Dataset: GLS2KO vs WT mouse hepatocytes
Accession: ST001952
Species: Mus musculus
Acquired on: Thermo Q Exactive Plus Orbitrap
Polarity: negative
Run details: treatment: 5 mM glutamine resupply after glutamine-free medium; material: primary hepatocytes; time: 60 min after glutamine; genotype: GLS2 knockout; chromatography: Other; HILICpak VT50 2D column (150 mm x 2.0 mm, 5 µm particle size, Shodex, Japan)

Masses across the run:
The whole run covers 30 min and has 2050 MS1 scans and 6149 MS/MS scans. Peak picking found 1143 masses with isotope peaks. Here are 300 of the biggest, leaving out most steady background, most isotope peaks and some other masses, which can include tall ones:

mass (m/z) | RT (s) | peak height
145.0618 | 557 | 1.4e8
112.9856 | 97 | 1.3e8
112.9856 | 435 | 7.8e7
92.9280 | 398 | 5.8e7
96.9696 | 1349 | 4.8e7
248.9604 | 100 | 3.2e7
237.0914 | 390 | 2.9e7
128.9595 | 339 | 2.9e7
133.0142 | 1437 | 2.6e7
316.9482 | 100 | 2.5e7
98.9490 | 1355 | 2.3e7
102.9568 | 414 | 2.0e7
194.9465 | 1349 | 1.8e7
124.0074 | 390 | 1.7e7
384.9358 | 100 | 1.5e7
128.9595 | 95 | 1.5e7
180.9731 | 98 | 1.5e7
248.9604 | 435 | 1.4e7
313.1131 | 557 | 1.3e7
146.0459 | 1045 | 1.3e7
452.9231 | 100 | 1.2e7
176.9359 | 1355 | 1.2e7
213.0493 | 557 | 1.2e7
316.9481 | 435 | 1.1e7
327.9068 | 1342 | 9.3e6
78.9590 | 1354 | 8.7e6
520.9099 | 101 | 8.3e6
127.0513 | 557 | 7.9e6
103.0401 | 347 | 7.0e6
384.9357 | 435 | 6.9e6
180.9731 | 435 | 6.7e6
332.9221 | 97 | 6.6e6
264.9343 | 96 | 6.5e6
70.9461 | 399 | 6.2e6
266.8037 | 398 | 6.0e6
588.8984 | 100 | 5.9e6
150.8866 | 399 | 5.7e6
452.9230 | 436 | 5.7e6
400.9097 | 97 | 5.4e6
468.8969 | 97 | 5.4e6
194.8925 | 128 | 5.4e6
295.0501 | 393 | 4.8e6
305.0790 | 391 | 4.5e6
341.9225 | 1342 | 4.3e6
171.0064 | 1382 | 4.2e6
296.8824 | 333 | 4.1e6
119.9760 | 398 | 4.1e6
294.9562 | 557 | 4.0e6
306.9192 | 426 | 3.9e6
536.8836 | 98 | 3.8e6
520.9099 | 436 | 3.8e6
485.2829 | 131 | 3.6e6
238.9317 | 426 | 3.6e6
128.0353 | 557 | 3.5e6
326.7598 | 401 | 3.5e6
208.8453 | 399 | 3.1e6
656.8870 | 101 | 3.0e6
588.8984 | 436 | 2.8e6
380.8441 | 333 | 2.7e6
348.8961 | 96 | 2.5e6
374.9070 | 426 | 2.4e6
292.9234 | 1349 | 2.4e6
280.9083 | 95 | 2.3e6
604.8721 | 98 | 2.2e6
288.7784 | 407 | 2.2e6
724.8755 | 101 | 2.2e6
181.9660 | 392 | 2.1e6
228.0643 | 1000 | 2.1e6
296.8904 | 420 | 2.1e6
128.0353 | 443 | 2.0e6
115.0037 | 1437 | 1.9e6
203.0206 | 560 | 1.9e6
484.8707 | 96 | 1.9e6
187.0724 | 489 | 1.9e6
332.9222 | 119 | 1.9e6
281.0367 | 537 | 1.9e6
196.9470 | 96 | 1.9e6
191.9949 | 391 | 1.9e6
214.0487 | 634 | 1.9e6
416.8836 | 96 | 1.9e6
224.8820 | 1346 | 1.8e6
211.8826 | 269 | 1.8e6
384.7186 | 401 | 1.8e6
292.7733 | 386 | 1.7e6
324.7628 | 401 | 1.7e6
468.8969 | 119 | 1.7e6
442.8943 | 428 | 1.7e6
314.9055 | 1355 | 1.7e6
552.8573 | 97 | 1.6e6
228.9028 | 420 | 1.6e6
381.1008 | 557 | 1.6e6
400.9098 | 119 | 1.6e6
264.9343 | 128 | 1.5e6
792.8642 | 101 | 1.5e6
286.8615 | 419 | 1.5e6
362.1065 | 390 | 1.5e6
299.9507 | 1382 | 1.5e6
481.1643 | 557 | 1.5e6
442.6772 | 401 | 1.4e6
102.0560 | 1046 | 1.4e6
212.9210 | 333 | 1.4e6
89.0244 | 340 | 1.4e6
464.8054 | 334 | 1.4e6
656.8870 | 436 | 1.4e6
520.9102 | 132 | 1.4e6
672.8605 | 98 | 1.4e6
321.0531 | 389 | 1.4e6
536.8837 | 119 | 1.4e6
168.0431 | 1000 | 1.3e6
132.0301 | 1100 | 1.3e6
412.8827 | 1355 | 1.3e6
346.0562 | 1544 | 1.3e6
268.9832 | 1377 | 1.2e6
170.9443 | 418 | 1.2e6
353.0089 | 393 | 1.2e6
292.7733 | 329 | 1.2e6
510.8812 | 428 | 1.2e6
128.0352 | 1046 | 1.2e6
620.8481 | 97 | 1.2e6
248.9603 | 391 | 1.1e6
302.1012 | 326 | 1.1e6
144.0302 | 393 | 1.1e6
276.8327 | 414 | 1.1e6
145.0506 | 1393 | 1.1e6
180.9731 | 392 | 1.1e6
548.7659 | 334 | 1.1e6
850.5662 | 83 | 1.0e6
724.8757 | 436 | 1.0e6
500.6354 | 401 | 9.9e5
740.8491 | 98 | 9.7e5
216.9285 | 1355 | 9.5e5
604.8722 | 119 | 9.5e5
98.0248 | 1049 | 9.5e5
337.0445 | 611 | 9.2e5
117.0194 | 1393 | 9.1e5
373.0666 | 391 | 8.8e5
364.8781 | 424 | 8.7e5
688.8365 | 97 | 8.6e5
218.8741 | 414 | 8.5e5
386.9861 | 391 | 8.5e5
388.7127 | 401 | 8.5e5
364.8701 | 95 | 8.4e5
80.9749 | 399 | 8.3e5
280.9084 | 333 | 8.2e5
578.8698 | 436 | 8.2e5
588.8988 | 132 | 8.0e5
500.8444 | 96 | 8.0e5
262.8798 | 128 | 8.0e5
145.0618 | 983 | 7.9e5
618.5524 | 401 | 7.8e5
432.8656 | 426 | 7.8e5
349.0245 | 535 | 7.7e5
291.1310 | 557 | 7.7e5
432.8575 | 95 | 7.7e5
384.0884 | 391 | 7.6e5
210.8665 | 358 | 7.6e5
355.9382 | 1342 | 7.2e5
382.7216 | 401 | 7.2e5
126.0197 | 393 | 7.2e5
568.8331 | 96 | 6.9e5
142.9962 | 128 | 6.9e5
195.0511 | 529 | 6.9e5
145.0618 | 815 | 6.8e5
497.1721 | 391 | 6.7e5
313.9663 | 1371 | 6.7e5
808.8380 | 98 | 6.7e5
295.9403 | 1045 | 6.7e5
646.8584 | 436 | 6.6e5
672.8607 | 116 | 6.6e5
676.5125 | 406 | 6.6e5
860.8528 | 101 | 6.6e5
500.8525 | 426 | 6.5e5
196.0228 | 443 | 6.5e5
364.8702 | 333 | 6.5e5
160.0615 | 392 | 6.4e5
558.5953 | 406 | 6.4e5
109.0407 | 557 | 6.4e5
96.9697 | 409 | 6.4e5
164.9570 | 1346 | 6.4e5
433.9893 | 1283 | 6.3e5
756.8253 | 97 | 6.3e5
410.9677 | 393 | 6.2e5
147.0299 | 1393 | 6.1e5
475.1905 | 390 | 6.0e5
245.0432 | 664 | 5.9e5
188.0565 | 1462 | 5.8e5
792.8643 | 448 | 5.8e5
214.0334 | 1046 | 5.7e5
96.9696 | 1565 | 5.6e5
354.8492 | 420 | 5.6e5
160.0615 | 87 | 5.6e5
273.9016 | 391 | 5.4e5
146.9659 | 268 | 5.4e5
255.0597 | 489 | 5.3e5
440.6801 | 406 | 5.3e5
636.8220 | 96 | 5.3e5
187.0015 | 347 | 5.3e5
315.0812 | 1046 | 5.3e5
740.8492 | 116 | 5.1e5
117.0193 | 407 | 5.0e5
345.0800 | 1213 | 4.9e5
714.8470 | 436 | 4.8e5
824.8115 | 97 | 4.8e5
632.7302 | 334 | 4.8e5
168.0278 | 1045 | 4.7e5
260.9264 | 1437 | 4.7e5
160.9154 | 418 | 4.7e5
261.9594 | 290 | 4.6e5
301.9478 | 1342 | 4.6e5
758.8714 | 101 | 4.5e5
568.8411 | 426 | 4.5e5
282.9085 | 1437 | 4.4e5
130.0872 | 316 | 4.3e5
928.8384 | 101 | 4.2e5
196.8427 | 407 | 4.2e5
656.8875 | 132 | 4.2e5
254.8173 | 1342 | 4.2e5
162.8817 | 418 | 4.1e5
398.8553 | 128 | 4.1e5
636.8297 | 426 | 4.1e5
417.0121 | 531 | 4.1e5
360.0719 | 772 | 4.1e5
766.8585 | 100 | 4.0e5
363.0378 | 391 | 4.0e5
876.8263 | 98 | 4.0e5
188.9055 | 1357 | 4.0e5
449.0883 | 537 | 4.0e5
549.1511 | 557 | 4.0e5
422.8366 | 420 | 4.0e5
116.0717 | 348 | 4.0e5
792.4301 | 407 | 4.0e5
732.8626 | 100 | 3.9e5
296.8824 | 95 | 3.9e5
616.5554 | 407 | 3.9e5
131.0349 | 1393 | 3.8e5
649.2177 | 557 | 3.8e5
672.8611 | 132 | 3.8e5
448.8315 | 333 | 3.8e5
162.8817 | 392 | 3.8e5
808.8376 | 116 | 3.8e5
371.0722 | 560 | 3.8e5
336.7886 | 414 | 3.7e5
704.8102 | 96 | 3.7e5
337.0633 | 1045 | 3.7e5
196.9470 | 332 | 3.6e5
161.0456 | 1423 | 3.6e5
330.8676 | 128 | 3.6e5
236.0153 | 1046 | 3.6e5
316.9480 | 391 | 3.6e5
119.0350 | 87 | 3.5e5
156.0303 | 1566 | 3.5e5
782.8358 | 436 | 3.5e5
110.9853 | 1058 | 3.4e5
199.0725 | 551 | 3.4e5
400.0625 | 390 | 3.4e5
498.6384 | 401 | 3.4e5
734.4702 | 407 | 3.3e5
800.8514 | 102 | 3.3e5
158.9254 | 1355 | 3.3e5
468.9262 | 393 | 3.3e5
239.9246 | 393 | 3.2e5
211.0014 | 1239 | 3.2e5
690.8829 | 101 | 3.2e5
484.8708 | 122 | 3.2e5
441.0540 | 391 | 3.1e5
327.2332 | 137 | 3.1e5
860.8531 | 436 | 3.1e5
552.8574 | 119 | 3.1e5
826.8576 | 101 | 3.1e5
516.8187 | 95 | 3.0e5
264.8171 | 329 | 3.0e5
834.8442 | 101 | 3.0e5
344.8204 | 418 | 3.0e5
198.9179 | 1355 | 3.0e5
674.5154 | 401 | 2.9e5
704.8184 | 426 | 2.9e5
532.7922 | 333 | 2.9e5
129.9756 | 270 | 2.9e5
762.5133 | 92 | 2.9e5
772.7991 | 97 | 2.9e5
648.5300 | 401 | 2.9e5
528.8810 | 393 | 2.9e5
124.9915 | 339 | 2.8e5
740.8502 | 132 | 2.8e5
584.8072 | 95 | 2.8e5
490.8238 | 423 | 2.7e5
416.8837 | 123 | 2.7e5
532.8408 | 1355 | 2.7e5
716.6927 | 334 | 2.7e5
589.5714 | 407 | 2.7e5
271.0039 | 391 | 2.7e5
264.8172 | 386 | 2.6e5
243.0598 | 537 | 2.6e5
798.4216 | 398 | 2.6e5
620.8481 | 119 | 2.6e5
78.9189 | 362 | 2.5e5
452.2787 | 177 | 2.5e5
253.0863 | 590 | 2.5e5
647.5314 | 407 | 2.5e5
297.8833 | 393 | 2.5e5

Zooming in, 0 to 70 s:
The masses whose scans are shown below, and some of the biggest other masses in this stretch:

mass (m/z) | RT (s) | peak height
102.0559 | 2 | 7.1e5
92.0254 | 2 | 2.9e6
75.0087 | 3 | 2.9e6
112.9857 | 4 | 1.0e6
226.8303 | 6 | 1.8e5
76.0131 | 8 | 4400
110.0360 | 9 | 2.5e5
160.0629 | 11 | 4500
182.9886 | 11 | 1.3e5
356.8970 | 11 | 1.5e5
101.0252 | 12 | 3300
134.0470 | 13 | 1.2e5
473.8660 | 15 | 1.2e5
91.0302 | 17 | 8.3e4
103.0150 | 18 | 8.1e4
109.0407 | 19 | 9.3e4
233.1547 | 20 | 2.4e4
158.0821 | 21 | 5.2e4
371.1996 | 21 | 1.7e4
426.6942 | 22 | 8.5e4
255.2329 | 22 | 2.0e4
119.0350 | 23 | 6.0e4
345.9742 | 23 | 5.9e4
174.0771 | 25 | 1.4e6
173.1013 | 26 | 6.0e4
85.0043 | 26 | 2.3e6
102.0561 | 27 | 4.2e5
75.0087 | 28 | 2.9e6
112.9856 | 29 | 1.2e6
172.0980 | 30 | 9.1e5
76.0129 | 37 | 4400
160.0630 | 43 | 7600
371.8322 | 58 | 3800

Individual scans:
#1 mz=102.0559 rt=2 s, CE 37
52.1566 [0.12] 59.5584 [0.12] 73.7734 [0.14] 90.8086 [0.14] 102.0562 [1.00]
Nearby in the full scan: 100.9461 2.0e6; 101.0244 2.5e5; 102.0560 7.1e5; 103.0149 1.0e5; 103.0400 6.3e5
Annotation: Ion formula C4H8NO2-; adduct and structure open. May be an in-source fragment.

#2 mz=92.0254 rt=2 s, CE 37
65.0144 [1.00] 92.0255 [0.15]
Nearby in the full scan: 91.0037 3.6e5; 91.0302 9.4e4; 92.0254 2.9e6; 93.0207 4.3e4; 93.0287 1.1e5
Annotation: C4H2N3-; most likely C4H3N3 as [M-H]-. No structure assigned. Class: Organonitrogen compounds.
Peaks: 92.0255: C4H2N3- (precursor); 65.0144: C3HN2- (HCN lost)
Candidates for C4H3N3 [M-H]-, with the chance of each: 2-(aminomethylidene)propanedinitrile, N#CC(C#N)=CN: 0.29; 2-aminobut-2-enedinitrile, N#CC=C(N)C#N: 0.05; 1H-pyrazole-4-carbonitrile, N#Cc1cn[nH]c1: 0.04; none of these: 0.62

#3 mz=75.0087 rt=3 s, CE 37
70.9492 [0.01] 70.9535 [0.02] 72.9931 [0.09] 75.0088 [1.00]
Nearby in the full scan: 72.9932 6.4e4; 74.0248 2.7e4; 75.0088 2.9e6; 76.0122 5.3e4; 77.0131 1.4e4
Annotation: Ion formula C2H3O3-; adduct and structure open. May be an in-source fragment.

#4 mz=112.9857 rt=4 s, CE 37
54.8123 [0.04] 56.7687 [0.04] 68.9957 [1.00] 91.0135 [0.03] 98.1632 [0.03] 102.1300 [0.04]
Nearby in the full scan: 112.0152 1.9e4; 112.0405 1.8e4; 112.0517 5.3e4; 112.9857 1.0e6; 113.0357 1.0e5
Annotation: C2F3O2-; most likely C2HF3O2 as [M-H]-. No structure assigned.
Peaks: 68.9957: CF3- (CO2 lost)
Candidates for C2HF3O2 [M-H]-, with the chance of each: Trifluoroacetic acid, O=C(O)C(F)(F)F: 0.48; 2,2-difluoro-2-hydroxyacetyl fluoride, O=C(F)C(O)(F)F: 0.07; 3,3,4-trifluorodioxetane, FC1OOC1(F)F: 0.03; none of these: 0.42

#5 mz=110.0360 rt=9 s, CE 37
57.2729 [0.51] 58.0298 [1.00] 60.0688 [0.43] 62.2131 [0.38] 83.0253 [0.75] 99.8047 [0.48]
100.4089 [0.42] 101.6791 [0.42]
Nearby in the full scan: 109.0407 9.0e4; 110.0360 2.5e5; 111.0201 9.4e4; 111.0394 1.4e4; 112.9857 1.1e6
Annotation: C4H4N3O-; most likely C4H5N3O as [M-H]-. No structure assigned. Some main peaks are unassigned, so the spectrum may be mixed.

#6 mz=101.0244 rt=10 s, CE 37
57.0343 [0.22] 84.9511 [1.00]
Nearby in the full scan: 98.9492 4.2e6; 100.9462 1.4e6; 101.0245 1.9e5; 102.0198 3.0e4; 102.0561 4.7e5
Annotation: C4H5O3-; most likely C4H6O3 as [M-H]-. No structure assigned. The spectrum may be mixed.

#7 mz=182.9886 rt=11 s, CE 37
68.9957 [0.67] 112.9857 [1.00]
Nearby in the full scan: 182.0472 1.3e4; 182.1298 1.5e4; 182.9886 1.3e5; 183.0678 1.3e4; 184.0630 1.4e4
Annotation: Ion formula C3HF6O2-; adduct and structure open.
Peaks: 112.9857: C2F3O2- (CHF3 lost); 68.9957: CF3-

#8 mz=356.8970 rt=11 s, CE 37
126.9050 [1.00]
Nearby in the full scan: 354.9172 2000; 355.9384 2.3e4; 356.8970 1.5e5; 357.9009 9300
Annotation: Likely inorganic or metal-containing ion.

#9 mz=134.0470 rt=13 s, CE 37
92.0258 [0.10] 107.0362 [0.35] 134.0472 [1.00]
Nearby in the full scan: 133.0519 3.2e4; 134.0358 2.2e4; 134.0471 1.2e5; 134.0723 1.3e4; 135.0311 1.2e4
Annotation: Ion formula C5H4N5-; adduct and structure open.
Peaks: 134.0472: C5H4N5- (precursor); 107.0362: C4H3N4- (HCN lost); 92.0258: C4H2N3- (CH2N2 lost)

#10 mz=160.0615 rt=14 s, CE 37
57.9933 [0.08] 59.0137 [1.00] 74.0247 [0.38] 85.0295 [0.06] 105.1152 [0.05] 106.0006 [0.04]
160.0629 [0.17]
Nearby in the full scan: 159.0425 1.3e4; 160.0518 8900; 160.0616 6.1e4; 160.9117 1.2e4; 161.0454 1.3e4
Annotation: Ion formula C6H10NO4-; adduct and structure open.
Peaks: 160.0629: C6H10NO4- (precursor); 85.0295: C4H5O2- (C2H5NO2 lost); 74.0247: C2H4NO2- (C4H6O2 lost); 59.0137: C2H3O2-; 57.9933: CNO2-

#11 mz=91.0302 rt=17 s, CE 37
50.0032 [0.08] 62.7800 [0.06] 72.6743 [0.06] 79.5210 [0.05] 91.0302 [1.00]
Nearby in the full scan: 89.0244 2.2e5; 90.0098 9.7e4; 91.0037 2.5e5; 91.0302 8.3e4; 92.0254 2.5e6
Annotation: Ion formula C5H3N2-; adduct and structure open. Another ion of the same compound would help confirm this. The spectrum may be mixed.

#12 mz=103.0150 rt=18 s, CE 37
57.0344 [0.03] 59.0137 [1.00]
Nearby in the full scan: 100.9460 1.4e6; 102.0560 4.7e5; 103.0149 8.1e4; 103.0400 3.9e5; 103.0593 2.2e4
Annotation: C2H3N2O3-; most likely C2H4N2O3 as [M-H]-. No structure assigned. The spectrum may be mixed.

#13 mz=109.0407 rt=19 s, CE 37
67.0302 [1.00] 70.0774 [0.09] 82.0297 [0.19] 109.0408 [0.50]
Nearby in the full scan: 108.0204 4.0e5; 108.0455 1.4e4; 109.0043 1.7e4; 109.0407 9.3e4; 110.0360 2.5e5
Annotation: C5H5N2O-; most likely C5H6N2O as [M-H]-. No structure assigned.
Peaks: 109.0408: C5H5N2O- (precursor); 82.0297: C4H4NO- (HCN lost); 67.0302: C3H3N2- (C2H2O lost)
Candidates for C5H6N2O [M-H]-, with the chance of each: 1-Acetylimidazole, CC(=O)n1ccnc1: 0.27; none of these: 0.73

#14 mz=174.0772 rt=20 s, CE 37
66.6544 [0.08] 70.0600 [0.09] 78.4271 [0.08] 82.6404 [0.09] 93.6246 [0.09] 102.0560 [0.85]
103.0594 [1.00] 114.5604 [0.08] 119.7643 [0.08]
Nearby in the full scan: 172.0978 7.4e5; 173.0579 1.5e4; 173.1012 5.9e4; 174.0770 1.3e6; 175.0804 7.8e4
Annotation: C7H12NO4-; most likely C7H13NO4 as [M-H]-. No structure assigned. Some main peaks are unassigned, so the spectrum may be mixed.

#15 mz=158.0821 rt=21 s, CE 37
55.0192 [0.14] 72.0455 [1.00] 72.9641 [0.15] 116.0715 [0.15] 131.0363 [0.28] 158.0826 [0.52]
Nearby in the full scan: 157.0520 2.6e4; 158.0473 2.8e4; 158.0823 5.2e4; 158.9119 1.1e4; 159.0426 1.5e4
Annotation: C7H12NO3-; most likely C7H13NO3 as [M-H]-. No structure assigned.
Peaks: 158.0826: C7H12NO3- (precursor); 116.0715: C5H10NO2- (C2H2O lost); 72.0455: C3H6NO- (C4H6O2 lost); 55.0192: C3H3O-

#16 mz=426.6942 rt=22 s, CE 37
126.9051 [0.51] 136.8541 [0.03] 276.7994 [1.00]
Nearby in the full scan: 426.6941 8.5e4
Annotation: Likely inorganic or metal-containing ion.

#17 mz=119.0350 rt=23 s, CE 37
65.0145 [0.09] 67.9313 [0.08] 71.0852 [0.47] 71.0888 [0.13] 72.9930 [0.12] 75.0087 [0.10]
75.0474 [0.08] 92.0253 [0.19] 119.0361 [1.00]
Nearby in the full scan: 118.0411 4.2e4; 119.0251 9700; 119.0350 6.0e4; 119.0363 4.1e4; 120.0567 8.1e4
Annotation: C4H7O4-; most likely C4H8O4 as [M-H]-. No structure assigned. The spectrum may be mixed.

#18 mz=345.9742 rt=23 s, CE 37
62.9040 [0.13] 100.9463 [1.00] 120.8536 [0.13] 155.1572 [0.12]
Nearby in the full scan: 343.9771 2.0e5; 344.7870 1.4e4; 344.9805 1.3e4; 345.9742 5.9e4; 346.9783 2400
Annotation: Likely inorganic or metal-containing ion.

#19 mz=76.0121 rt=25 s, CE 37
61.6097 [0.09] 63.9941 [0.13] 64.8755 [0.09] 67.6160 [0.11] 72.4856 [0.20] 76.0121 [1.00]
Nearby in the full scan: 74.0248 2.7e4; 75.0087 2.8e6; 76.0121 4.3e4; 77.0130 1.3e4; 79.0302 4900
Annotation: Ion formula C2H3O3-; adduct and structure open. The selected precursor is its M+1 isotope peak.

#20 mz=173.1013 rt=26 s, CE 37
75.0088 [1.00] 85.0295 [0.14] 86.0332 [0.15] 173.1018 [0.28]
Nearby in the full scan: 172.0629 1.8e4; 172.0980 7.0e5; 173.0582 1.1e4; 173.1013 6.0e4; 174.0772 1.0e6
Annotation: C8H14NO3-; most likely C8H15NO3 as [M-H]-. No structure assigned. The selected precursor is its M+1 isotope peak.

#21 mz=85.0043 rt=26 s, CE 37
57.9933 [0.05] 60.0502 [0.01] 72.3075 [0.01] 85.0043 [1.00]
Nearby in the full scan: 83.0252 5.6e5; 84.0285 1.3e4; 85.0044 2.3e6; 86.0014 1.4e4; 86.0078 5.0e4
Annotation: C2HN2O2-; most likely C2H2N2O2 as [M-H]-. No structure assigned.
Peaks: 85.0043: C2HN2O2- (precursor); 57.9933: CNO2- (HCN lost)

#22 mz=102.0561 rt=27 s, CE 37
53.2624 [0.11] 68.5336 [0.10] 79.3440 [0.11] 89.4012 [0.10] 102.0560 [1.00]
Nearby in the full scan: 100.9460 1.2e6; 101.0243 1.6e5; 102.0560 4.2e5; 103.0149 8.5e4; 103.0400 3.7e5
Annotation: Ion formula C4H8NO2-; adduct and structure open. May be an in-source fragment.

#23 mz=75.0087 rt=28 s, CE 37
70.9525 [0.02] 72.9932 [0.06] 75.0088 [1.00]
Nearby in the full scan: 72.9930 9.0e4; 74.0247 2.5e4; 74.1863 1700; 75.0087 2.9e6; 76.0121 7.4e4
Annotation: Ion formula C2H3O3-; adduct and structure open. May be an in-source fragment.

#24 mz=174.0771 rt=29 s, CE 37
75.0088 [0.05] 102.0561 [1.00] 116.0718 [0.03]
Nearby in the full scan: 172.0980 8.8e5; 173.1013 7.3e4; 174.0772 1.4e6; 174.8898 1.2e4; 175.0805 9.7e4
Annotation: C7H12NO4-; most likely C7H13NO4 as [M-H]-. No structure assigned. Class: Carboxylic acids and derivatives.
Peaks: 102.0561: C4H8NO2- (C3H4O2 lost); 75.0088: C2H3O3- (C5H9NO lost)

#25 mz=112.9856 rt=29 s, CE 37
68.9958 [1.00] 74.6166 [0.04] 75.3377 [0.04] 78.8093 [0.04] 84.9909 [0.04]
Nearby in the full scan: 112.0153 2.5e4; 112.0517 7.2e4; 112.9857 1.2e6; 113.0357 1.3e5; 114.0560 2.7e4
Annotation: Tentatively Trifluoroacetic acid, O=C(O)C(F)(F)F or a related isomer (C2HF3O2, [M-H]-). Class: Carboxylic acids and derivatives.
Peaks: 68.9958: CF3- (CO2 lost)
Candidates for C2HF3O2 [M-H]-, with the chance of each: Trifluoroacetic acid, O=C(O)C(F)(F)F: 0.48; none of these: 0.52

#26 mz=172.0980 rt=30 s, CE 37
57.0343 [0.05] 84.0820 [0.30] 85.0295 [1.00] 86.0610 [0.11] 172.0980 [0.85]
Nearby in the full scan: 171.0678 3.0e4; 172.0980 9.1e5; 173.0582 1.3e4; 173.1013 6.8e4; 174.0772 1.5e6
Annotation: C8H14NO3-; most likely C8H15NO3 as [M-H]-. No structure assigned.
Peaks: 172.0980: C8H14NO3- (precursor); 86.0610: C4H8NO- (C4H6O2 lost); 85.0295: C4H5O2- (C4H9NO lost); 84.0820: C5H10N- (C3H4O3 lost); 57.0343: C3H5O-
Candidates for C8H15NO3 [M-H]-, with the chance of each: CC(C)(C(=O)O)N1CCOCC1: 0.33; none of these: 0.67

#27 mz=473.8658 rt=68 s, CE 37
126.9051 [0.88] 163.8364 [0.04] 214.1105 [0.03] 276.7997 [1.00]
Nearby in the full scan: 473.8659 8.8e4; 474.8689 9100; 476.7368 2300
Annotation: Likely inorganic or metal-containing ion.

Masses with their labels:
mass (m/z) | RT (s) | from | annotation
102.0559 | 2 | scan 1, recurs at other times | probably C4H8NO2- (perhaps background, or a peak's tail)
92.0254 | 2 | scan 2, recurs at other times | probably C4H3N3 [M-H]- (perhaps background, or a peak's tail)
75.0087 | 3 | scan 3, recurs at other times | probably C2H3O3- (perhaps background, or a peak's tail)
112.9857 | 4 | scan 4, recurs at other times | probably C2HF3O2 [M-H]- (perhaps background, or a peak's tail)
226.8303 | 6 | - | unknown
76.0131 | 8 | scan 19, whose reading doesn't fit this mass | unknown
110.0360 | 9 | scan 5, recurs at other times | probably C4H5N3O [M-H]- (the spectrum may be mixed) (perhaps background, or a peak's tail)
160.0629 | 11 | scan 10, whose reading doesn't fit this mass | unknown
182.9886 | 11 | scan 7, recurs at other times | C3HF6O2- (perhaps background, or a peak's tail)
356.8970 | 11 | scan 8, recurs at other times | probably an inorganic or metal-containing ion (perhaps background, or a peak's tail)
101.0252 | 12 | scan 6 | probably C4H6O3 [M-H]- (the spectrum may be mixed)
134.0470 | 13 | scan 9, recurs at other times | C5H4N5- (perhaps background, or a peak's tail)
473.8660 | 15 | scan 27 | probably an inorganic or metal-containing ion
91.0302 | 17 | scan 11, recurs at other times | probably C5H3N2- (the spectrum may be mixed) (perhaps background, or a peak's tail)
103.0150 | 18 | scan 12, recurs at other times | probably C2H4N2O3 [M-H]- (the spectrum may be mixed) (perhaps background, or a peak's tail)
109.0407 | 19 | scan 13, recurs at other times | probably C5H6N2O [M-H]- (perhaps background, or a peak's tail)
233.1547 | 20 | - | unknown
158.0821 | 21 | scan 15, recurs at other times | probably C7H13NO3 [M-H]- (perhaps background, or a peak's tail)
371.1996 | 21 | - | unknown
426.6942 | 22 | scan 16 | probably an inorganic or metal-containing ion
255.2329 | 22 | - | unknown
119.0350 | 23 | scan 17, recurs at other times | probably C4H8O4 [M-H]- (the spectrum may be mixed) (perhaps background, or a peak's tail)
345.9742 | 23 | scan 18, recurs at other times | probably an inorganic or metal-containing ion (perhaps background, or a peak's tail)
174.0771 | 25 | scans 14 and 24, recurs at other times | probably C7H13NO4 [M-H]- (the spectrum may be mixed) (perhaps background, or a peak's tail)
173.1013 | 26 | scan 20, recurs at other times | perhaps an isotope peak of C8H14NO3- (perhaps background, or a peak's tail)
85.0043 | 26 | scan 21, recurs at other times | probably C2H2N2O2 [M-H]- (perhaps background, or a peak's tail)
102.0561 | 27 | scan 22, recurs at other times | probably C4H8NO2- (perhaps background, or a peak's tail)
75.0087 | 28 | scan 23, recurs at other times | probably C2H3O3- (perhaps background, or a peak's tail)
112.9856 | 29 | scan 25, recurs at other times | tentatively Trifluoroacetic acid or an isomer, C2HF3O2 [M-H]-, usually a lab contaminant (perhaps background, or a peak's tail)
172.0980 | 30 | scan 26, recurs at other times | probably C8H15NO3 [M-H]- (perhaps background, or a peak's tail)
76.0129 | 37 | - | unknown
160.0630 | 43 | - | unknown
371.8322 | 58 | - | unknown